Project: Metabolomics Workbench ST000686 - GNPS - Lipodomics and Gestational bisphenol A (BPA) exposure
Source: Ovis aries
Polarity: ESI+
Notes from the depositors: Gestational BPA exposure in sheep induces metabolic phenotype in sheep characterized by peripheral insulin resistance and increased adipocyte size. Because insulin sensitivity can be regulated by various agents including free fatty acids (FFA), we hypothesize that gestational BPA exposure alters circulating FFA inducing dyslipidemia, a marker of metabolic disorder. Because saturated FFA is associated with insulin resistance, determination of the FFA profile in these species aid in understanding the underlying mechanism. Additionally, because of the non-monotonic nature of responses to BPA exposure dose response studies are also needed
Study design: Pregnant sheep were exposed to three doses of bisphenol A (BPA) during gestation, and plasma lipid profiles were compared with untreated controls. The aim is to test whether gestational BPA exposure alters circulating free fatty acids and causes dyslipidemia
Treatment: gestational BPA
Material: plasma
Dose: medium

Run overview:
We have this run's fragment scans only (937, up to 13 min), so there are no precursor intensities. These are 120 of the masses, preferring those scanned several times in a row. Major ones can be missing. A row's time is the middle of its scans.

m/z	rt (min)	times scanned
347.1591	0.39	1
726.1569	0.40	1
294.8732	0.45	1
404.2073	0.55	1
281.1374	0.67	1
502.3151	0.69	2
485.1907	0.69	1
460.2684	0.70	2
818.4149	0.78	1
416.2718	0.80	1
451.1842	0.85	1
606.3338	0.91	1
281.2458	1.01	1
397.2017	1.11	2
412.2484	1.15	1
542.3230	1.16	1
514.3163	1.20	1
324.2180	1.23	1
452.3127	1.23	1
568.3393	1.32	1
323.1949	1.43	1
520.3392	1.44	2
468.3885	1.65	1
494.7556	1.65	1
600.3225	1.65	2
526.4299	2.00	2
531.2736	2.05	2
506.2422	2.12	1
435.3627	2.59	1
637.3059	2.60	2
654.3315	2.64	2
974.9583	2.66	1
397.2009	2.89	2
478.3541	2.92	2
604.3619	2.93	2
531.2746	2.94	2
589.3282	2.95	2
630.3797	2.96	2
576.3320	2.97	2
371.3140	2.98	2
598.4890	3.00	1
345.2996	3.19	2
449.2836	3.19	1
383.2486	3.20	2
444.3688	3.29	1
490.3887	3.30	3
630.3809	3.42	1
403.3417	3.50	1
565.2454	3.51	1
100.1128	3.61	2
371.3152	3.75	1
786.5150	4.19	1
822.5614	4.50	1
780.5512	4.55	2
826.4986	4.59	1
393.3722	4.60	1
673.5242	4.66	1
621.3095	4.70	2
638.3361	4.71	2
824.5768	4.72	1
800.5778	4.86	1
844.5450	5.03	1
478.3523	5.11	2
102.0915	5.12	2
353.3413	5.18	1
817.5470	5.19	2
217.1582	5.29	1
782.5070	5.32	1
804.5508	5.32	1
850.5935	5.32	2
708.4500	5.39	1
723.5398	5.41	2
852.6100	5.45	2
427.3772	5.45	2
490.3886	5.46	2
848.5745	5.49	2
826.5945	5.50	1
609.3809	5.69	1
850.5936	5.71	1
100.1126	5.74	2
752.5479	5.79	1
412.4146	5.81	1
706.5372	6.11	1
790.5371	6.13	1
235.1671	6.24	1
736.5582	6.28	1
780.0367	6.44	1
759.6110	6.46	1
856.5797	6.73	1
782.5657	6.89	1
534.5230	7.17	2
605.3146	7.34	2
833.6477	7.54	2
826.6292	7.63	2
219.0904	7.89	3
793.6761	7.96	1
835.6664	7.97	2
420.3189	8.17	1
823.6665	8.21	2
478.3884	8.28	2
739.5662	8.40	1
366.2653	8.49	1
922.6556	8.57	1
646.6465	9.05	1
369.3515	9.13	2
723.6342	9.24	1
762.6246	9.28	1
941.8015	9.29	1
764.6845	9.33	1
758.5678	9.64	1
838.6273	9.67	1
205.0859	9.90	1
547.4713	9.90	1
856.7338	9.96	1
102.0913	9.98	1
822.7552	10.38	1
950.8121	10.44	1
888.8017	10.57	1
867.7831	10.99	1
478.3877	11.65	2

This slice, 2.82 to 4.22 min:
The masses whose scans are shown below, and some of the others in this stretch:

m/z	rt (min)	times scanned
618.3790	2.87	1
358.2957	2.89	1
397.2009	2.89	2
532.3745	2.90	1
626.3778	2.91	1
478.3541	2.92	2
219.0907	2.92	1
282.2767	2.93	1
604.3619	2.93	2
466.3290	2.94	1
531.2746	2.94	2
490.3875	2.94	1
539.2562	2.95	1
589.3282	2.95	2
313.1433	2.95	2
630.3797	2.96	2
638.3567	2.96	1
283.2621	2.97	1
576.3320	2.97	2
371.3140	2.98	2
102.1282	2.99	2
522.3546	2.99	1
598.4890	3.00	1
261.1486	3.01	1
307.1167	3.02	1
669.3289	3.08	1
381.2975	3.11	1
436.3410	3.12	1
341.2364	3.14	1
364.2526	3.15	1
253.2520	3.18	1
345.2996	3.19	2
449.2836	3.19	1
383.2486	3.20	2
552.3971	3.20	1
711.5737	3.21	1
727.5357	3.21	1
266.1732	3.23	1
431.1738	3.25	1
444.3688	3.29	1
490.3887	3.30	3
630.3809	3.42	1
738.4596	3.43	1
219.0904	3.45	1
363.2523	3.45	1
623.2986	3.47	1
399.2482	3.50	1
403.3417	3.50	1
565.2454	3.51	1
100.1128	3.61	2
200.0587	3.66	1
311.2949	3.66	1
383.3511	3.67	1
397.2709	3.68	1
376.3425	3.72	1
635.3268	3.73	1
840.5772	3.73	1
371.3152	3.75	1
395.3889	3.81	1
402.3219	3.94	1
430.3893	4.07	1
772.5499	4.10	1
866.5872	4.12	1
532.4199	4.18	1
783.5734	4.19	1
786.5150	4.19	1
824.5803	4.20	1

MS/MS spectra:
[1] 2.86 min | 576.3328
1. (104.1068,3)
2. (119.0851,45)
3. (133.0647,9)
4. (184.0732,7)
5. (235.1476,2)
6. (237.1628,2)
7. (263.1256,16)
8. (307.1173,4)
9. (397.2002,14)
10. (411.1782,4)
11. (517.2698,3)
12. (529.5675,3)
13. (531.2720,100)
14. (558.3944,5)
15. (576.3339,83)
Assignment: Neutral losses: C2H7N to 531.2720. Fragments with one fitting formula: 119.0851 C9H11+. Formula candidates: C35H46NO6+ 0.16. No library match.

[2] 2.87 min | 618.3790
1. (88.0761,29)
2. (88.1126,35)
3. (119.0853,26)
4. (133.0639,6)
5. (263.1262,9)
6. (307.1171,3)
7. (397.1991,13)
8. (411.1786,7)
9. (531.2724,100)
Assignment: Fragments with one fitting formula: 119.0853 C9H11+, 88.1126 C5H14N+, 88.0761 C4H10NO+. Formula candidates: C38H52NO6+ 0.21. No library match.

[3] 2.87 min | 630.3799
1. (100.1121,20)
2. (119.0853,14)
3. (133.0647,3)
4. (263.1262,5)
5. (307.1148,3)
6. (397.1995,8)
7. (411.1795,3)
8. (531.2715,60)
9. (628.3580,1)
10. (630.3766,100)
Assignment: Fragments with one fitting formula: 119.0853 C9H11+, 100.1121 C6H14N+. Formula candidates: C39H52NO6+ 0.12. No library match.

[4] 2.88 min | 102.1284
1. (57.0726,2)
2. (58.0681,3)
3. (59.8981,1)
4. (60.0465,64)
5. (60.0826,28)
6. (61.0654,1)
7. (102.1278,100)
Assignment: Best ion formula, uncertain: C6H16N+.

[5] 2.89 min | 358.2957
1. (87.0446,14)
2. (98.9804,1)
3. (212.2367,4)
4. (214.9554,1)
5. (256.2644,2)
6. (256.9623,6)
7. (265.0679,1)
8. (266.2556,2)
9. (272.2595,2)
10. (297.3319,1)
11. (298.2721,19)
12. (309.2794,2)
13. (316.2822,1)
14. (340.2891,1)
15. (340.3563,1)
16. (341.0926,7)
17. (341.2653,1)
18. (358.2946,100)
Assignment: Composition C20H40NO4+; not identified further.
Peaks: m/z 87.0446 C4H7O2+ | m/z 212.2367 C14H30N+ | m/z 256.2644 C16H34NO+ | m/z 272.2595 C16H34NO2+ | m/z 298.2721 C18H36NO2+ | m/z 341.2653 C20H37O4+ | m/z 358.2946 C20H40NO4+ precursor

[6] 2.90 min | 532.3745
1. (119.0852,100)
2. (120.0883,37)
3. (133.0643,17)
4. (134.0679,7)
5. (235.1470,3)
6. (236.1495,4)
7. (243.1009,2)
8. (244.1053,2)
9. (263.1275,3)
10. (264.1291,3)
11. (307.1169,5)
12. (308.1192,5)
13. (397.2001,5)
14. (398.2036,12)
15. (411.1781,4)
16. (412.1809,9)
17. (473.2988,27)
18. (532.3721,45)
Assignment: Neutral losses: C3H9N to 473.2988. Fragments with one fitting formula: 119.0852 C9H11+. No confident formula. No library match.

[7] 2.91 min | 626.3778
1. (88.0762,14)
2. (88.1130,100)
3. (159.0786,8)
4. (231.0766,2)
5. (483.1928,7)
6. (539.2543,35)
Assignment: Fragments with one fitting formula: 88.1130 C5H14N+, 88.0762 C4H10NO+. No confident formula. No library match.

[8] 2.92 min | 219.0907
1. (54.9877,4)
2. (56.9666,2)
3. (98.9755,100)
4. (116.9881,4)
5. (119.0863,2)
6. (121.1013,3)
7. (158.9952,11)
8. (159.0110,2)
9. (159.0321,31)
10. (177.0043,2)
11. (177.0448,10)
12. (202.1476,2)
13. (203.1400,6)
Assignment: Likely metal adduct ion.

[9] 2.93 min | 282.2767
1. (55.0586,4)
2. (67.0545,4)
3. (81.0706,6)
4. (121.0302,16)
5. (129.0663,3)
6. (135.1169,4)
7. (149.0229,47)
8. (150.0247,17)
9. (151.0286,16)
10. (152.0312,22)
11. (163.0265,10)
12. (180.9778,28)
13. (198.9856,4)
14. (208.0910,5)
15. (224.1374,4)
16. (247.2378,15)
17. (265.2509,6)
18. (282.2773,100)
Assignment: Best ion formula, uncertain: C18H36NO+. This scan alone may not settle the call.

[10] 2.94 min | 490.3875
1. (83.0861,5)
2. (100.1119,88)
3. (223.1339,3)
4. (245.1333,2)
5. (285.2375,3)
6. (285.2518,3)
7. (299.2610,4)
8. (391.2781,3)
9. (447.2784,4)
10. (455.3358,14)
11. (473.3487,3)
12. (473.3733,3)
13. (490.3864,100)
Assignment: Best ion formula, uncertain: C30H52NO4+.
Peaks: m/z 83.0861 C6H11+ | m/z 100.1119 C6H14N+ | m/z 490.3864 C30H52NO4+ precursor

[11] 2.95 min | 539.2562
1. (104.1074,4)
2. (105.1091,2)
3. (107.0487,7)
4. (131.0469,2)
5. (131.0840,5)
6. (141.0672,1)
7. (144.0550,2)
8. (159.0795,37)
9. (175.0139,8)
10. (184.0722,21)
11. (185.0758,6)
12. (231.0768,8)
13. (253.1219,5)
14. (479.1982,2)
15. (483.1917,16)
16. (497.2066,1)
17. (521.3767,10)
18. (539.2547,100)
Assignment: Neutral losses: C4H8 to 483.1917. Fragments with one fitting formula: 104.1074 C5H14NO+. No confident formula. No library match.

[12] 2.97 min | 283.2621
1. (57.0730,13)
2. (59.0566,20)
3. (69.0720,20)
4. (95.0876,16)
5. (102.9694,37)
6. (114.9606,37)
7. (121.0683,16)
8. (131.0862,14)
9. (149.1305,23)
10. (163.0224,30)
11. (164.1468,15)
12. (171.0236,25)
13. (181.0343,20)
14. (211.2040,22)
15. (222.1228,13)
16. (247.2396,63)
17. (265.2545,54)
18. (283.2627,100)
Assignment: Composition C18H35O2+; not identified further.

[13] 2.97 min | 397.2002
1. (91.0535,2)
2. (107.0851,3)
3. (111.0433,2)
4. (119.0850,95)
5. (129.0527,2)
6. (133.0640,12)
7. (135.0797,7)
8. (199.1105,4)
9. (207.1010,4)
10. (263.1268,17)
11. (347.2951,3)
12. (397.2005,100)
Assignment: Composition C24H29O5+; not identified further.
Peaks: m/z 119.0850 C9H11+ | m/z 133.0640 C9H9O+ | m/z 135.0797 C9H11O+ | m/z 263.1268 C15H19O4+ | m/z 397.2005 C24H29O5+ precursor
Candidates for C24H30O6 [M+H-H2O]+, with the chance of each: Dimethyldibenzylidene sorbitol, Cc1ccc(C2OC3COC(c4ccc(C)c(C)c4)OC3C(C(O)CO)O2)cc1C: 0.21 | Cc1ccc(C)c(C2OC3COC(c4cc(C)ccc4C)OC3C(C(O)CO)O2)c1: 0.04 | none of these: 0.75

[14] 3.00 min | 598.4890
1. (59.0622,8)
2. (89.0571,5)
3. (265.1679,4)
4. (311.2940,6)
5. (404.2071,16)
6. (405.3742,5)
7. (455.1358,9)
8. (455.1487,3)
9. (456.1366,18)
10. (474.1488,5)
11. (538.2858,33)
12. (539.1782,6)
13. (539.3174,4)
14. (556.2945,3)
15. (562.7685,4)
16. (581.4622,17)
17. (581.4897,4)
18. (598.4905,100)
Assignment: Best ion formula, uncertain: C31H68NO9+. This scan alone may not settle the call.

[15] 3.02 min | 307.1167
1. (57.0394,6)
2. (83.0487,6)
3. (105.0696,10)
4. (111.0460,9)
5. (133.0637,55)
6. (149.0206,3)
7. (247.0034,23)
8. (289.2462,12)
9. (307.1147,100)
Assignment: Best ion formula, uncertain: C16H19O6+. This scan alone may not settle the call.
Peaks: m/z 83.0487 C5H7O+ | m/z 105.0696 C8H9+ | m/z 133.0637 C9H9O+ | m/z 307.1147 C16H19O6+ precursor
Candidates for C16H18O6 [M+H]+, with the chance of each: C=C(C)C(=O)OC(C)C(C)OC(=O)c1ccccc1C(=O)O: 0.14 | bis(3-oxobutan-2-yl) benzene-1,2-dicarboxylate, CC(=O)C(C)OC(=O)c1ccccc1C(=O)OC(C)C(C)=O: 0.09 | C=C(C)C(=O)OCCC(C)OC(=O)c1ccccc1C(=O)O: 0.05 | 2-[4-(2-methylprop-2-enoyloxy)butoxycarbonyl]benzoic acid, C=C(C)C(=O)OCCCCOC(=O)c1ccccc1C(=O)O: 0.03 | C=C(C)C(=O)OCC(CC)OC(=O)c1ccccc1C(=O)O: 0.03 | none of these: 0.66

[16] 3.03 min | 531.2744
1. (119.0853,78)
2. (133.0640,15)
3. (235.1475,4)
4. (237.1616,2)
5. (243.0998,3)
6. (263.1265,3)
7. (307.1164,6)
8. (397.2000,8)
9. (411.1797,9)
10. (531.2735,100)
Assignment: Fragments with one fitting formula: 119.0853 C9H11+. Formula candidates: C33H39O6+ 0.27. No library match.

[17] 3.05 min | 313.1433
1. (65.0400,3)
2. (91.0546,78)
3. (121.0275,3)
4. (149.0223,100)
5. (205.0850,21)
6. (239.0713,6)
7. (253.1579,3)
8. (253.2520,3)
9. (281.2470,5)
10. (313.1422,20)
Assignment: Likely Benzyl butyl phthalate, CCCCOC(=O)c1ccccc1C(=O)OCc1ccccc1 or a close isomer (C19H20O4, [M+H]+).
Peaks: m/z 91.0546 C7H7+ | m/z 149.0223 C8H5O3+ | m/z 205.0850 C12H13O3+ | m/z 239.0713 C15H11O3+ | m/z 313.1422 C19H21O4+ precursor

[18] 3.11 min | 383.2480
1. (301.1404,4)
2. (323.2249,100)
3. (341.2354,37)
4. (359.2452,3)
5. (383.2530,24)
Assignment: Neutral losses: C2H2O to 341.2354, C2H4O2 to 323.2249. No confident formula. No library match.

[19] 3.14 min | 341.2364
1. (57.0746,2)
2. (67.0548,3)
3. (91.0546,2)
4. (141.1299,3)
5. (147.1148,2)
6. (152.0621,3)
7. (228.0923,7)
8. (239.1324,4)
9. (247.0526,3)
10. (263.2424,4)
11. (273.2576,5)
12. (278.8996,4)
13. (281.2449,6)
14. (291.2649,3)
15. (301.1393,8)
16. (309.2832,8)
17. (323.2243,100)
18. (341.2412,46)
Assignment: Probably not a sample metabolite as such: calcium adduct ion, CaC18H37O3+.

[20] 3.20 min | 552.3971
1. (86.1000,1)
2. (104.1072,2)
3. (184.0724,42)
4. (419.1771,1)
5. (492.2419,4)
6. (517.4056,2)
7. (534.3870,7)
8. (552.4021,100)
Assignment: Ion C28H59NO7P+, likely [M+H]+ of C28H58NO7P; structure open.
Peaks: m/z 104.1072 C5H14NO+ | m/z 184.0724 C5H15NO4P+ | m/z 534.3870 C28H57NO6P+ | m/z 552.4021 C28H59NO7P+ precursor

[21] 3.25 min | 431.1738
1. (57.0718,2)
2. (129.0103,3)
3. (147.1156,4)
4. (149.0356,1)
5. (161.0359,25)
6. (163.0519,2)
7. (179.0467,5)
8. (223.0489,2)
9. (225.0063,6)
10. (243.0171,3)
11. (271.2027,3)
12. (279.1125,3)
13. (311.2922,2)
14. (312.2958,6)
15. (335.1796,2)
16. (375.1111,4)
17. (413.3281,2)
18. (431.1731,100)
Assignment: Best ion formula, uncertain: C20H33O6P2+.
Peaks: m/z 147.1156 C11H15+ | m/z 149.0356 C5H10O3P+ | m/z 161.0359 C6H10O3P+ | m/z 163.0519 C6H12O3P+ | m/z 223.0489 C4H17O6P2+ | m/z 225.0063 C6H11O5P2+ | m/z 243.0171 C6H13O6P2+ | m/z 375.1111 C16H25O6P2+ | m/z 431.1731 C20H33O6P2+ precursor
Candidates for C20H32O6P2 [M+H]+, with the chance of each: COP1OCC2(CO1)COP(Oc1ccc(C(C)(C)C)cc1C(C)(C)C)OC2 (in silico): 0.17 | none of these: 0.83

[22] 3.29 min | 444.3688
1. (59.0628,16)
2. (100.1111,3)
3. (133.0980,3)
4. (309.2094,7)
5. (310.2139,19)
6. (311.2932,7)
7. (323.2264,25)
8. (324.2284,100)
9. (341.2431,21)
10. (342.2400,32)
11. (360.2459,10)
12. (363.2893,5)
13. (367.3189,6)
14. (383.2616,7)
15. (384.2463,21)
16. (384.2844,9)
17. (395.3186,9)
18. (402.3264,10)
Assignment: Formula candidates: C25H50NO5+ 0.08. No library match.

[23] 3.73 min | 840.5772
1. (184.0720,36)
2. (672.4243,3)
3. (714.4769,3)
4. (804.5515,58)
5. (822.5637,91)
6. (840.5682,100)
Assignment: Neutral losses: H2O to 822.5637, 2 H2O to 804.5515. No confident formula. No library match.

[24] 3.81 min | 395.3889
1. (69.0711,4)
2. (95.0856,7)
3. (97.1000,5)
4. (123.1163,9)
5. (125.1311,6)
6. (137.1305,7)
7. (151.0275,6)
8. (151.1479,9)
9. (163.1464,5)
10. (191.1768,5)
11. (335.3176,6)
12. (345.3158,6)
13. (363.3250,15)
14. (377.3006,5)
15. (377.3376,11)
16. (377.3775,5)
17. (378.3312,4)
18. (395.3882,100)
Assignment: Best ion formula, uncertain: C26H51O2+.

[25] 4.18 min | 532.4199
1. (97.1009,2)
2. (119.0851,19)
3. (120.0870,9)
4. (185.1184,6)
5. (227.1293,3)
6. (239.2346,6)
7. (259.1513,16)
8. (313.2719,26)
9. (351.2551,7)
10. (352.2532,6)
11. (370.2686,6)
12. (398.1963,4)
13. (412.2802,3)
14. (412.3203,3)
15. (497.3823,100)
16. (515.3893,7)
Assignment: Neutral losses: H2O + NH3 to 497.3823. Fragments with one fitting formula: 119.0851 C9H11+. No confident formula. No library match.

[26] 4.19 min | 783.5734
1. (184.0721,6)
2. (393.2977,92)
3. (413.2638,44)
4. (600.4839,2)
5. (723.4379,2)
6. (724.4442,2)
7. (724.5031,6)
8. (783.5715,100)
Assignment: Ion C46H80NaO8+, likely [M+Na]+ of C46H80O8; structure open.
Peaks: m/z 413.2638 C24H38NaO4+ | m/z 783.5715 C46H80NaO8+ precursor

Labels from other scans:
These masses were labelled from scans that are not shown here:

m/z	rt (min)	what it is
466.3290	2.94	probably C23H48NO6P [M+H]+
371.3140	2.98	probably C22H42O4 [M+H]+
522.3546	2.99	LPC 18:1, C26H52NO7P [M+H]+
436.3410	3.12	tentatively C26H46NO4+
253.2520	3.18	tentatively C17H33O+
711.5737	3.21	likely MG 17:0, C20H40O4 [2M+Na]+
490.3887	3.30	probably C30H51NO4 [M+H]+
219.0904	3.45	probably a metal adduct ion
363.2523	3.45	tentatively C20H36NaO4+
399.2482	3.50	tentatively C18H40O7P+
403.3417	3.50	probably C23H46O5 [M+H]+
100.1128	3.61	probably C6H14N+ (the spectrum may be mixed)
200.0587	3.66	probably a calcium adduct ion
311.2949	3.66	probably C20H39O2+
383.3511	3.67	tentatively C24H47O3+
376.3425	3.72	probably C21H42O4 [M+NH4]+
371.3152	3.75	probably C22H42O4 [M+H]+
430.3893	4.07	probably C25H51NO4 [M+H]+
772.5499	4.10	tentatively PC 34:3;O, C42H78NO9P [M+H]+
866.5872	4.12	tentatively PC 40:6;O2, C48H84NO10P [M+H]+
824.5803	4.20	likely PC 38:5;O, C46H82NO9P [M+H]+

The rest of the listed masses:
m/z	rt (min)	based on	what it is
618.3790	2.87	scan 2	unassigned
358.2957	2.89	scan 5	C20H40NO4+
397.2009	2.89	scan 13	C24H29O5+
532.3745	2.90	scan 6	unassigned
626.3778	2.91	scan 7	unassigned
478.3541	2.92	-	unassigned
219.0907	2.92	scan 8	probably a metal adduct ion
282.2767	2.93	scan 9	tentatively C18H36NO+
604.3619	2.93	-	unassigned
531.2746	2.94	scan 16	unassigned
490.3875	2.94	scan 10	tentatively C30H52NO4+
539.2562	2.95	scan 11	unassigned
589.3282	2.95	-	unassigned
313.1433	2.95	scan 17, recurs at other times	likely Benzyl butyl phthalate or an isomer, C19H20O4 [M+H]+, usually a lab contaminant (perhaps background, or a peak's tail)
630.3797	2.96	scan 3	unassigned
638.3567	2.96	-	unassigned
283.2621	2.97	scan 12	probably C18H35O2+
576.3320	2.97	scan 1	unassigned
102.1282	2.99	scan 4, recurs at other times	tentatively C6H16N+ (perhaps background, or a peak's tail)
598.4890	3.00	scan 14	tentatively C31H68NO9+
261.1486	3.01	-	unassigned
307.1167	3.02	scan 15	tentatively C16H19O6+
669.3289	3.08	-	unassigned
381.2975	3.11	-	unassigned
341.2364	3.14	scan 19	probably a calcium adduct ion
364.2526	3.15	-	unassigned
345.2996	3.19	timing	probably [M+H]+ of the molecule that gives 711.5737 (likely MG 17:0)
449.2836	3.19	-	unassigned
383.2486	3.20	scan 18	unassigned
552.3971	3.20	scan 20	probably C28H58NO7P [M+H]+
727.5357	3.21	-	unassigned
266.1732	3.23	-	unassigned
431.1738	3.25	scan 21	tentatively C20H33O6P2+
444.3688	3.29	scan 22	unassigned
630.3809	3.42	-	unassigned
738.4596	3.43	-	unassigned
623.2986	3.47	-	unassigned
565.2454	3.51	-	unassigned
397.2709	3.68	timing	probably [M+K]+ of the molecule that gives 376.3425 (C21H42O4)
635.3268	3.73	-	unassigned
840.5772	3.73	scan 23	unassigned
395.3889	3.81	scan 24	tentatively C26H51O2+
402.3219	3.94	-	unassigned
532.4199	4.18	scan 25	unassigned
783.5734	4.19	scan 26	probably C46H80O8 [M+Na]+
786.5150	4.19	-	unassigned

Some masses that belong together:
- At 3.21 min, 2 masses probably come from one molecule, likely MG 17:0 (C20H40O4): 711.5737 [2M+Na]+ and 345.2996 [M+H]+.
- At 3.72 min, 2 masses probably come from one molecule, C21H42O4: 376.3425 [M+NH4]+ and 397.2709 [M+K]+.